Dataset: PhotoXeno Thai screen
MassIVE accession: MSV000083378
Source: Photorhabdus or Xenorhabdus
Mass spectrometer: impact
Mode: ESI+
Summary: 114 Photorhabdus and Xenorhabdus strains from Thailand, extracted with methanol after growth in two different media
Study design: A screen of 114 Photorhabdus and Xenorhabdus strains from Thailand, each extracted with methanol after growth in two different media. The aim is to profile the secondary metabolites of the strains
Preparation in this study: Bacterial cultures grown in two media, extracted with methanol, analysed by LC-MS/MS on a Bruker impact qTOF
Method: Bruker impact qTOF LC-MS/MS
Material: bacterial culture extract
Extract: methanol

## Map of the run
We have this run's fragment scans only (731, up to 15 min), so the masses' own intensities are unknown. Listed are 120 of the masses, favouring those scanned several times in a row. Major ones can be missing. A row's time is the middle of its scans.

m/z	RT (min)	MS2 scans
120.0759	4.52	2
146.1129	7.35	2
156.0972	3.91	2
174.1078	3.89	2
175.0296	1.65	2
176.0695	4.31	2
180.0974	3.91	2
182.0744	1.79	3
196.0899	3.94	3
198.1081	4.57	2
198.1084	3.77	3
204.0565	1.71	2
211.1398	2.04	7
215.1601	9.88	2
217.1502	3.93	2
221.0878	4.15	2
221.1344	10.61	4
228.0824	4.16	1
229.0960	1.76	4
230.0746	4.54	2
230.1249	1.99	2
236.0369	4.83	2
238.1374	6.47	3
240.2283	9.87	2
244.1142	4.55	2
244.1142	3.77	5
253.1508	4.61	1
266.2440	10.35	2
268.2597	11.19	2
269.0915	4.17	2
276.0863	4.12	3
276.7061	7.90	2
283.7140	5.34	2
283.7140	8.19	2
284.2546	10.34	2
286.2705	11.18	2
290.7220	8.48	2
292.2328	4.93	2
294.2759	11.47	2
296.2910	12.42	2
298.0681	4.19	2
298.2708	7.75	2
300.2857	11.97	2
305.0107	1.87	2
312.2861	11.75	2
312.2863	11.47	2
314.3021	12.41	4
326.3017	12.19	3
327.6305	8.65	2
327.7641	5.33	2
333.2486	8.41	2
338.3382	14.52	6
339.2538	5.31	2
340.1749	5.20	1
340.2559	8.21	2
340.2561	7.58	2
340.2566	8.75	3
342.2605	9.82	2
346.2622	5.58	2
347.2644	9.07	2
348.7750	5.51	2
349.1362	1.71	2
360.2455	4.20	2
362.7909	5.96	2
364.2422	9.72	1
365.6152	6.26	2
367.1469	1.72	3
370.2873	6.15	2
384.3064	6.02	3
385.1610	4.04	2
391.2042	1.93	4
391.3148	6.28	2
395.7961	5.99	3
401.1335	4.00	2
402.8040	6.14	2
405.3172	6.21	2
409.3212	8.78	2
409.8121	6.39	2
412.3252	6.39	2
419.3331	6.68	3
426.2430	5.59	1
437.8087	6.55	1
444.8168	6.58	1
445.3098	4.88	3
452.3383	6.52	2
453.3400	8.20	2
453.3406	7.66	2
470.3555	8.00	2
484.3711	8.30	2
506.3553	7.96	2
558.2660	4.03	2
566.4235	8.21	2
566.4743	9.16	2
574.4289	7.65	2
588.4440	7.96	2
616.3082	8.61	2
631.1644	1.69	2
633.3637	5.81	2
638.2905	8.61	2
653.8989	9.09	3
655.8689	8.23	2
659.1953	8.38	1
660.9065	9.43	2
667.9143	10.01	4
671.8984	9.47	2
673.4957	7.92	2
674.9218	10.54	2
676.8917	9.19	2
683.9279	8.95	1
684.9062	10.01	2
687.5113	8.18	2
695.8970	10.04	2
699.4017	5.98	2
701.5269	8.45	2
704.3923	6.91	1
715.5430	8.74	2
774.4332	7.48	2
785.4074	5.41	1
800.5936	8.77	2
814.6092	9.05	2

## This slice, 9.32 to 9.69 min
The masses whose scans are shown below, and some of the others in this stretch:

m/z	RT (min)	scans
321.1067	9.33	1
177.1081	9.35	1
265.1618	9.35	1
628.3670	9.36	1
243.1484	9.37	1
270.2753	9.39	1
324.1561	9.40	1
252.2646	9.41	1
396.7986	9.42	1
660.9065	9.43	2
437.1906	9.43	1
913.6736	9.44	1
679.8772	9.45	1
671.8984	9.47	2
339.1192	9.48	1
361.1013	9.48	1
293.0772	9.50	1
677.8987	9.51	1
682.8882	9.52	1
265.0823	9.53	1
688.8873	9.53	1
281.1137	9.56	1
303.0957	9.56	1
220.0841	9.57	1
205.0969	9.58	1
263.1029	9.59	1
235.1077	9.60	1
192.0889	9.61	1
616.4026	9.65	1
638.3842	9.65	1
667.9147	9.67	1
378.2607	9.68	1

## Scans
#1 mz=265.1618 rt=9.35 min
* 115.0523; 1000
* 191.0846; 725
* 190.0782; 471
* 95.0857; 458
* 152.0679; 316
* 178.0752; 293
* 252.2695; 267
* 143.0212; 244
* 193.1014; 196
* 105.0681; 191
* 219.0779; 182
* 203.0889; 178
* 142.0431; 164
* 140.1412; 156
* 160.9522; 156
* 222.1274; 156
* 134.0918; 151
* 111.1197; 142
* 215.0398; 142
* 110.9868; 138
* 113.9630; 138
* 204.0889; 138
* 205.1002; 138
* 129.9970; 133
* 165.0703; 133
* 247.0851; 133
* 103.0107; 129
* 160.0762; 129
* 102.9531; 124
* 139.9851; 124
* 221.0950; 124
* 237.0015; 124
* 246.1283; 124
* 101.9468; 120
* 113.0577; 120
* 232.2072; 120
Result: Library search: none. Formula: undetermined. By mass alone: 140.1412 C9H18N+, 95.0857 C7H11+.

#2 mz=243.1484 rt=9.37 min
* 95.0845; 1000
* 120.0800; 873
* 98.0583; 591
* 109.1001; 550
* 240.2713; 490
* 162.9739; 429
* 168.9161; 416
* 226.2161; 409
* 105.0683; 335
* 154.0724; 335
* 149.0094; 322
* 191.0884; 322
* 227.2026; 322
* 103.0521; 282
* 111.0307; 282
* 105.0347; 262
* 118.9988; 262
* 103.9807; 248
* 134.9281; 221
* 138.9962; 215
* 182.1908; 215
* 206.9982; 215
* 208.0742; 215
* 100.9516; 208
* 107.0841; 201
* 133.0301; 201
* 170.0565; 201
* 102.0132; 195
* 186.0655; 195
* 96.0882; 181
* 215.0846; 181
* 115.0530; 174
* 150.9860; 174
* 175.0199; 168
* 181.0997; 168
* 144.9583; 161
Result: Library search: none. Formula candidates: C15H19N2O+, score 0.34.

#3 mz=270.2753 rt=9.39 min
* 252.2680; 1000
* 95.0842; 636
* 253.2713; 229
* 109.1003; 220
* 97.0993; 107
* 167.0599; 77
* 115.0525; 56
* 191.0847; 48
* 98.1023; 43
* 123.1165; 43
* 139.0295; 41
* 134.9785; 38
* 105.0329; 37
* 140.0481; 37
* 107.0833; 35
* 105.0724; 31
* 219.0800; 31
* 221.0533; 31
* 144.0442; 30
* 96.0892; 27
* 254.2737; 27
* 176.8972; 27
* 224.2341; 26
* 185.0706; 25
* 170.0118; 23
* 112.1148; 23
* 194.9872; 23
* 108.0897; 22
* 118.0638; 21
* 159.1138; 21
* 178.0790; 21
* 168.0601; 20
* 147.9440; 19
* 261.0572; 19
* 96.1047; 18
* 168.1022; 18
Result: Best ion formula, uncertain: C17H36NO+. This scan alone may not settle the call.
Peak formulas, by exact mass:
  252.2680 = C17H34N+
  123.1165 = C9H15+
  109.1003 = C8H13+
  97.0993 = C7H13+
  95.0842 = C7H11+

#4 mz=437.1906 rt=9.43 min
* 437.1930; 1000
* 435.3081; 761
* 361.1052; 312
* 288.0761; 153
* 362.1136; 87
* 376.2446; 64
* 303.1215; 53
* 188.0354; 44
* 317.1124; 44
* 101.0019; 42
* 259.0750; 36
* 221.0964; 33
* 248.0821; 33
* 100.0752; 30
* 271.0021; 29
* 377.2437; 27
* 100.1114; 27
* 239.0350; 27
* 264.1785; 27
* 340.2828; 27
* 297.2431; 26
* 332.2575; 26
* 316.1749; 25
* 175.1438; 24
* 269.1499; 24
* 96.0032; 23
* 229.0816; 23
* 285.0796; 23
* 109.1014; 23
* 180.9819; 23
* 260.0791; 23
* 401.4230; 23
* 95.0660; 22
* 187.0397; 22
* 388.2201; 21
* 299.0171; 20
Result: Ion formula C24H30NaO6+; adduct and structure open. This scan alone may not settle the call.

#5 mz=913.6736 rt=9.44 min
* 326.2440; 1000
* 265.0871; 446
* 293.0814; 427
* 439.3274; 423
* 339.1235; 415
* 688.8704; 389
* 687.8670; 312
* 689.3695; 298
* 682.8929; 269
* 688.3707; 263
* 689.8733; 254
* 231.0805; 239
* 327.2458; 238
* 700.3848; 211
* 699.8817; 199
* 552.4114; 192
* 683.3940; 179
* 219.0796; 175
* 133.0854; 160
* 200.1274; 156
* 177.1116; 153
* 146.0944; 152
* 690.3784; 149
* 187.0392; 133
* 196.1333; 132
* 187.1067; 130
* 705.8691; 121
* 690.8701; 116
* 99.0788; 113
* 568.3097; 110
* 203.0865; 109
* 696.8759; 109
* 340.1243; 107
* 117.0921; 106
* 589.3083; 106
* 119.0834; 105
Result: Best ion formula, uncertain: C50H89N8O7+. This scan alone may not settle the call.
Peak formulas, by exact mass:
  589.3083 = C27H41N8O7+
  219.0796 = C16H11O+
  200.1274 = C10H18NO3+
  196.1333 = C11H18NO2+
  187.1067 = C8H15N2O3+
  187.0392 = C11H7O3+
  146.0944 = C10H12N+
  119.0834 = C9H11+
  117.0921 = C6H13O2+
  99.0788 = C6H11O+
Candidates for C50H88N8O7 [M+H]+, with the chance of each:
  0.08 CC(C)C(NC(=O)C(C(C)C)N(C)C)C(=O)N(C)C(C(=O)N(C)C(C(=O)N(C)C(C(=O)N(C)C(C(=O)N(C)C(C(=O)NCCc1ccccc1)C(C)C)C(C)C)C(C)C)C(C)C)C(C)C (in silico)
  0.04 CNC(CC(C)C)C(=O)N(C)C(C(=O)NC(C(=O)N(C)C(C(=O)N(C)C(C(=O)N(C)C(C(=O)N(C)C(C(=O)NCCc1ccccc1)C(C)C)C(C)C)C(C)C)C(C)C)C(C)C)C(C)C
  0.88 other

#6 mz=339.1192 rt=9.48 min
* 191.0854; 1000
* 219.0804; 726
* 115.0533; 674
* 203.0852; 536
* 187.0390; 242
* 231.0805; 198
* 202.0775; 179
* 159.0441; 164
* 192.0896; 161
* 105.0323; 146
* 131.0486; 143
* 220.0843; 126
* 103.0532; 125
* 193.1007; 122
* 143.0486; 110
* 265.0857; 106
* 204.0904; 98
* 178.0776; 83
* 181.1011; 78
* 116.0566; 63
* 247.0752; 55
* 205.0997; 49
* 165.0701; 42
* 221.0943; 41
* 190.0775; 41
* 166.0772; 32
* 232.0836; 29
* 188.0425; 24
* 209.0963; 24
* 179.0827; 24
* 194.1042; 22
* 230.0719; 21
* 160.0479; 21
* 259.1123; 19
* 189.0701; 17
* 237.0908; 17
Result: C20H19O5+; most likely C20H18O5 as [M+H]+. No structure assigned.
Peak formulas, by exact mass:
  265.0857 = C17H13O3+
  247.0752 = C17H11O2+
  231.0805 = C17H11O+
  221.0943 = C16H13O+
  219.0804 = C16H11O+
  205.0997 = C16H13+
  203.0852 = C16H11+
  193.1007 = C15H13+
  191.0854 = C15H11+
  187.0390 = C11H7O3+
  181.1011 = C14H13+
  165.0701 = C13H9+
  159.0441 = C10H7O2+
  143.0486 = C10H7O+
  131.0486 = C9H7O+
  115.0533 = C9H7+
  105.0323 = C7H5O+
  103.0532 = C8H7+

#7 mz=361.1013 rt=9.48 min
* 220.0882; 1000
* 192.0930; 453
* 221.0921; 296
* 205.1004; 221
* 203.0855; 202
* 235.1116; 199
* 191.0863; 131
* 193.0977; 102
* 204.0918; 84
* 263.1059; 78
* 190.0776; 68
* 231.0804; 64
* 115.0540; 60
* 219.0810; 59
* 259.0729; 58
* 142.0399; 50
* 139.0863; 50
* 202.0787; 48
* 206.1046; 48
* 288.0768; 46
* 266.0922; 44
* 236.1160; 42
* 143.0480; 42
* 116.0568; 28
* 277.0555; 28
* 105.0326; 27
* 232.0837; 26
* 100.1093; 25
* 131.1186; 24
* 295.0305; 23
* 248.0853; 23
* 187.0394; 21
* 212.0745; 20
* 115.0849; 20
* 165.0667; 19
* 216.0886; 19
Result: Appears at about the same time as scan 6, and the two masses fit one molecule, C20H18O5, as [M+H]+ there and [M+Na]+ here. The ion is then C20H18NaO5+.
Peak formulas, by exact mass:
  263.1059 = C18H15O2+
  235.1116 = C17H15O+
  231.0804 = C17H11O+
  219.0810 = C16H11O+
  205.1004 = C16H13+
  191.0863 = C15H11+
  143.0480 = C10H7O+
  115.0540 = C9H7+

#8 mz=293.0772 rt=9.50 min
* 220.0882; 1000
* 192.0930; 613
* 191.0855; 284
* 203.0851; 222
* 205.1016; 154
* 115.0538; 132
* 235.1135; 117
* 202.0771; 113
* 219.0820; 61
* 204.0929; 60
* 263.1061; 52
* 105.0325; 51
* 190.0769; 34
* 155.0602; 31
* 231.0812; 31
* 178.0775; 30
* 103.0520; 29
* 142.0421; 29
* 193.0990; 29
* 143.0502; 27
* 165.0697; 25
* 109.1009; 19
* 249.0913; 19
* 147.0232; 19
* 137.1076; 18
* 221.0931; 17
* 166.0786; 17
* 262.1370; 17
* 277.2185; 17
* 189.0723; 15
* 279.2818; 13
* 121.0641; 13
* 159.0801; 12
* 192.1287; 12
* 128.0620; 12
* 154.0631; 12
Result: Best ion formula, uncertain: C18H13O4+. This scan alone may not settle the call.
Peak formulas, by exact mass:
  205.1016 = C16H13+
  203.0851 = C16H11+
  191.0855 = C15H11+
  115.0538 = C9H7+
  105.0325 = C7H5O+
Candidates for C18H12O4 [M+H]+, with the chance of each:
  0.10 O=C1OC(=O)C2C1C1OC2(c2ccccc2)c2ccccc21
  0.09 Ralfuranone I, O=C(O)C1=C(c2ccccc2)C(=Cc2ccccc2)C(=O)O1
  0.81 other

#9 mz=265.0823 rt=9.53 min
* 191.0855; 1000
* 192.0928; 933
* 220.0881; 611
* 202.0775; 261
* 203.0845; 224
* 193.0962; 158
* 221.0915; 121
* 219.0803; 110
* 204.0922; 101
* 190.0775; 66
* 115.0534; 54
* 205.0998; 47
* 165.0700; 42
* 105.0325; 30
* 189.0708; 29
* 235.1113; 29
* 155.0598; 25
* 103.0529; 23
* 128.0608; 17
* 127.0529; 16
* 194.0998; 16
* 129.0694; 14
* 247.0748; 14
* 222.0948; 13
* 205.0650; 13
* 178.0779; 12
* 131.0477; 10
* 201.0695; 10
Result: C17H13O3+; most likely C17H12O3 as [M+H]+. No structure assigned.
Peak formulas, by exact mass:
  219.0803 = C16H11O+
  203.0845 = C16H11+
  191.0855 = C15H11+
  165.0700 = C13H9+
  115.0534 = C9H7+
Candidates, with the chance of each:
  0.05 Ralfuranone J, O=C1OC(O)C(c2ccccc2)=C1C(O)c1ccccc1 as [M+H-H2O]+
  0.04 O=C1OC(=O)C(c2ccccc2)=C1Cc1ccccc1 as [M+H]+
  0.03 4,5-diphenylfuran-3-carboxylic acid, O=C(O)c1coc(-c2ccccc2)c1-c1ccccc1 as [M+H]+
  0.88 other

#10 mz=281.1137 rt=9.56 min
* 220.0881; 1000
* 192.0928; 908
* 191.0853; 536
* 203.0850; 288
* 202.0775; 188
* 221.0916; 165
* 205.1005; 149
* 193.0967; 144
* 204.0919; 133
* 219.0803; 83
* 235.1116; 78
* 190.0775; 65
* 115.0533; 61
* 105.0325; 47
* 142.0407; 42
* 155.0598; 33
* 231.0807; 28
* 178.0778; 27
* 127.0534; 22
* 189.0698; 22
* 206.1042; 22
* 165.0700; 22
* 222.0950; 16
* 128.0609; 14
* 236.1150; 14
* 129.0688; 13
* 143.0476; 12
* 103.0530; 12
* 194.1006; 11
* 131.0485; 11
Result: [M+H]+ of C18H16O3, probably xenofuranone, COC1=C(c2ccccc2)C(Cc2ccccc2)OC1=O. This scan alone may not settle the call.
Peak formulas, by exact mass:
  235.1116 = C17H15O+
  219.0803 = C16H11O+
  205.1005 = C16H13+
  203.0850 = C16H11+
  191.0853 = C15H11+
  115.0533 = C9H7+
  105.0325 = C7H5O+
Candidates for C18H16O3 [M+H]+, with the chance of each:
  0.74 xenofuranone, COC1=C(c2ccccc2)C(Cc2ccccc2)OC1=O
  0.03 2-methoxy-5,5-diphenylpenta-2,4-dienoic acid, COC(=CC=C(c1ccccc1)c1ccccc1)C(=O)O
  0.23 other

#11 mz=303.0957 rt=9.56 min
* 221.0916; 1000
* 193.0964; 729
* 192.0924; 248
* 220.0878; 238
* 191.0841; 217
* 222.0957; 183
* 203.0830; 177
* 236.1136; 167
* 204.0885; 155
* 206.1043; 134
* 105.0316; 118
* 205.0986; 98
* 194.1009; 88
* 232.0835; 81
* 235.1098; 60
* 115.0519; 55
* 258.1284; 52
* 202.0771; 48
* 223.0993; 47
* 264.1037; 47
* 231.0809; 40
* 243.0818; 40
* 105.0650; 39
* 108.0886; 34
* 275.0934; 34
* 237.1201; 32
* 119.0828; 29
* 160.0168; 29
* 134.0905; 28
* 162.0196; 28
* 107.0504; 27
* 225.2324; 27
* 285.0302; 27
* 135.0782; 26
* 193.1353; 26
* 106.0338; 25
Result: Appears at about the same time as scan 10, and together they fit one molecule, C18H16O3, as [M+H]+ there and [M+Na]+ here. That would make the ion C18H16NaO3+.
Peak formulas, by exact mass:
  243.0818 = C18H11O+
  231.0809 = C17H11O+
  221.0916 = C14H14NaO+

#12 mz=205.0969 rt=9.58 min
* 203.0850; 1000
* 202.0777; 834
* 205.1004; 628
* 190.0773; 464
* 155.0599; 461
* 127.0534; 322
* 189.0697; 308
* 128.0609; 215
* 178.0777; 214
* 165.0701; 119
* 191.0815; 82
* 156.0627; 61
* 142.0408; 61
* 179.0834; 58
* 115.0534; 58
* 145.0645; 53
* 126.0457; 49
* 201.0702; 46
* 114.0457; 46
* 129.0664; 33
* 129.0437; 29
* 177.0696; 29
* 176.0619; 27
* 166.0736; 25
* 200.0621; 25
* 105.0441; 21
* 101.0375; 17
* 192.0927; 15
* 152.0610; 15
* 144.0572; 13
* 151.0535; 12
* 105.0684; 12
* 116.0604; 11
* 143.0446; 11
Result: Best ion formula, uncertain: C16H13+.

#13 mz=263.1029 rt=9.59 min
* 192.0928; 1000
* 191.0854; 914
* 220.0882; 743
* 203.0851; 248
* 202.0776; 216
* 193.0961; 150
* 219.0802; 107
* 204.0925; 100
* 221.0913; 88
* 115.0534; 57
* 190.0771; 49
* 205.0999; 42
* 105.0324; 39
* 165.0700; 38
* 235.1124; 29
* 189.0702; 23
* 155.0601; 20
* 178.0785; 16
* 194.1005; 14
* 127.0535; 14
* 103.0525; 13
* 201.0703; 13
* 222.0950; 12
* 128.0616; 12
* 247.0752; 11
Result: Elutes with scan 10, and together they fit one molecule, C18H16O3, as [M+H]+ there and [M+H-H2O]+ here. Going by this scan only: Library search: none. Formula candidates: C18H15O2+, score 0.30; C16H16NaO2+, score 0.08.

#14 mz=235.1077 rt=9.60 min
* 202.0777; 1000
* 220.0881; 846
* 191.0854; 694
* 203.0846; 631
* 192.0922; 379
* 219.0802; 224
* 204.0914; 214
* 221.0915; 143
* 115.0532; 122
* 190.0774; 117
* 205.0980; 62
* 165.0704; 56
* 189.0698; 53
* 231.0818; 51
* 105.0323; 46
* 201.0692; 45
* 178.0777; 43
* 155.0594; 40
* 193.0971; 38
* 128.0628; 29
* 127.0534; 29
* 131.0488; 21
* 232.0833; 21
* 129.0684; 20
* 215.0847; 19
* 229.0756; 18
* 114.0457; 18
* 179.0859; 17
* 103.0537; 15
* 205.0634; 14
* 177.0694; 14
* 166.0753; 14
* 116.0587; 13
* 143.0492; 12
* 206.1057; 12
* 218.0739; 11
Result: Ion formula C17H15O+; adduct and structure open. This scan alone may not settle the call.
Peak formulas, by exact mass:
  219.0802 = C16H11O+
  205.0980 = C16H13+
  203.0846 = C16H11+
  201.0692 = C16H9+
  191.0854 = C15H11+
  189.0698 = C15H9+
  165.0704 = C13H9+
  115.0532 = C9H7+
  105.0323 = C7H5O+

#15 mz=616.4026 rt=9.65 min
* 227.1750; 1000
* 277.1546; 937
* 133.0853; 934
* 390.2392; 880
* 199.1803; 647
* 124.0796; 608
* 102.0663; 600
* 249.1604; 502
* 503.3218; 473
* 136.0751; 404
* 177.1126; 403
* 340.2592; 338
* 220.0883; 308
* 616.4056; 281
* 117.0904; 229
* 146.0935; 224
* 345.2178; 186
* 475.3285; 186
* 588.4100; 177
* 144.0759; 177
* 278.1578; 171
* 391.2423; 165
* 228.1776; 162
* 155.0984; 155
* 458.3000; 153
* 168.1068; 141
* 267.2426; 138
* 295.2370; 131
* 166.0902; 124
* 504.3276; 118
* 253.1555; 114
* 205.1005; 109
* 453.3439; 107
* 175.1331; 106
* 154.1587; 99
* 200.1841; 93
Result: C33H54N5O6+; most likely C33H53N5O6 as [M+H]+. No structure assigned. Class: Carboxylic acids and derivatives.
Peak formulas, by exact mass:
  616.4056 = C33H54N5O6+ precursor
  588.4100 = C32H54N5O5+
  390.2392 = C21H32N3O4+
  345.2178 = C20H29N2O3+
  267.2426 = C16H31N2O+
  227.1750 = C12H23N2O2+
  205.1005 = C16H13+
  199.1803 = C11H23N2O+
  175.1331 = C9H19O3+
  154.1587 = C10H20N+
  144.0759 = C5H10N3O2+
  136.0751 = C8H10NO+
  117.0904 = C6H13O2+
  102.0663 = C3H8N3O+

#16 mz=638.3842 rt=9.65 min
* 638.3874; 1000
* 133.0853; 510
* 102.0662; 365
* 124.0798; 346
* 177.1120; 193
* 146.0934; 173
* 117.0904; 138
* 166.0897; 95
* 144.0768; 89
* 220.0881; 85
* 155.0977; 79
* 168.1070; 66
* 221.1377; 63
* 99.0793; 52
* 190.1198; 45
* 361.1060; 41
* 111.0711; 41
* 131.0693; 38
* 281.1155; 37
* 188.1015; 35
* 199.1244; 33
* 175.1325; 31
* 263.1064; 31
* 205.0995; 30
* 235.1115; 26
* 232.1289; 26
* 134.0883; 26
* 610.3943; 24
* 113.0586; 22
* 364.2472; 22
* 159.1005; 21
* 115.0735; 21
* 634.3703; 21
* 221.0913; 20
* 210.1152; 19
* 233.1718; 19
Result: Comes out with scan 15, and the two masses fit one molecule, C33H53N5O6, as [M+H]+ there and [M+Na]+ here. So this ion is probably C33H53N5NaO6+.
Peak formulas, by exact mass:
  638.3874 = C33H53N5NaO6+ precursor
  610.3943 = C32H53N5NaO5+
  361.1060 = C14H18N4NaO6+
  263.1064 = C18H15O2+
  235.1115 = C17H15O+
  175.1325 = C9H19O3+
  159.1005 = C8H15O3+
  131.0693 = C6H11O3+
  117.0904 = C6H13O2+
  113.0586 = C6H9O2+
  102.0662 = C3H8N3O+
  99.0793 = C6H11O+

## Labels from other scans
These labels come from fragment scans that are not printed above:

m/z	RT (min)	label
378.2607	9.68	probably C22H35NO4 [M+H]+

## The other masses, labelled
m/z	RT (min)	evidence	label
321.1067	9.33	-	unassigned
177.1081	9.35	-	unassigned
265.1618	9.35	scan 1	unassigned
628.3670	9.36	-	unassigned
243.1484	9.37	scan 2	unassigned
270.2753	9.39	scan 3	tentatively C17H36NO+
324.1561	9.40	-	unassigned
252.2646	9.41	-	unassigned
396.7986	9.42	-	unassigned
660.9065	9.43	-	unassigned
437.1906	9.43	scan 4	probably C24H30NaO6+
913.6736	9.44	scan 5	tentatively C50H89N8O7+
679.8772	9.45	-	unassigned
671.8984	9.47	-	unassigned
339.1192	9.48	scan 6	probably C20H18O5 [M+H]+
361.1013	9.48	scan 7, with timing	probably [M+Na]+ of the molecule that gives 339.1192 (C20H18O5)
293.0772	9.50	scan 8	tentatively C18H13O4+
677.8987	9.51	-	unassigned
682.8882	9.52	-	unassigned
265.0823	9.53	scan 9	probably C17H12O3 [M+H]+
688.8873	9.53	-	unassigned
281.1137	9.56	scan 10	likely xenofuranone, C18H16O3 [M+H]+
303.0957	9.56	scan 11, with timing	probably [M+Na]+ of the molecule that gives 281.1137 (likely xenofuranone)
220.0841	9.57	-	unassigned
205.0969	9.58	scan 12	tentatively C16H13+
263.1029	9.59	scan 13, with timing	probably [M+H-H2O]+ of the molecule that gives 281.1137 (likely xenofuranone)
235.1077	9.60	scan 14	probably C17H15O+
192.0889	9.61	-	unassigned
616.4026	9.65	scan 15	probably C33H53N5O6 [M+H]+
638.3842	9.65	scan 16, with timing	probably [M+Na]+ of the molecule that gives 616.4026 (C33H53N5O6)
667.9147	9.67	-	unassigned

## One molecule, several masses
- At 9.48 min, 2 masses probably come from one molecule, C20H18O5: 339.1192 [M+H]+ and 361.1013 [M+Na]+.
- At 9.56 min, 3 masses probably come from one molecule, likely xenofuranone (C18H16O3): 281.1137 [M+H]+, 303.0957 [M+Na]+ and 263.1029 [M+H-H2O]+.
- At 9.65 min, 2 masses probably come from one molecule, C33H53N5O6: 616.4026 [M+H]+ and 638.3842 [M+Na]+.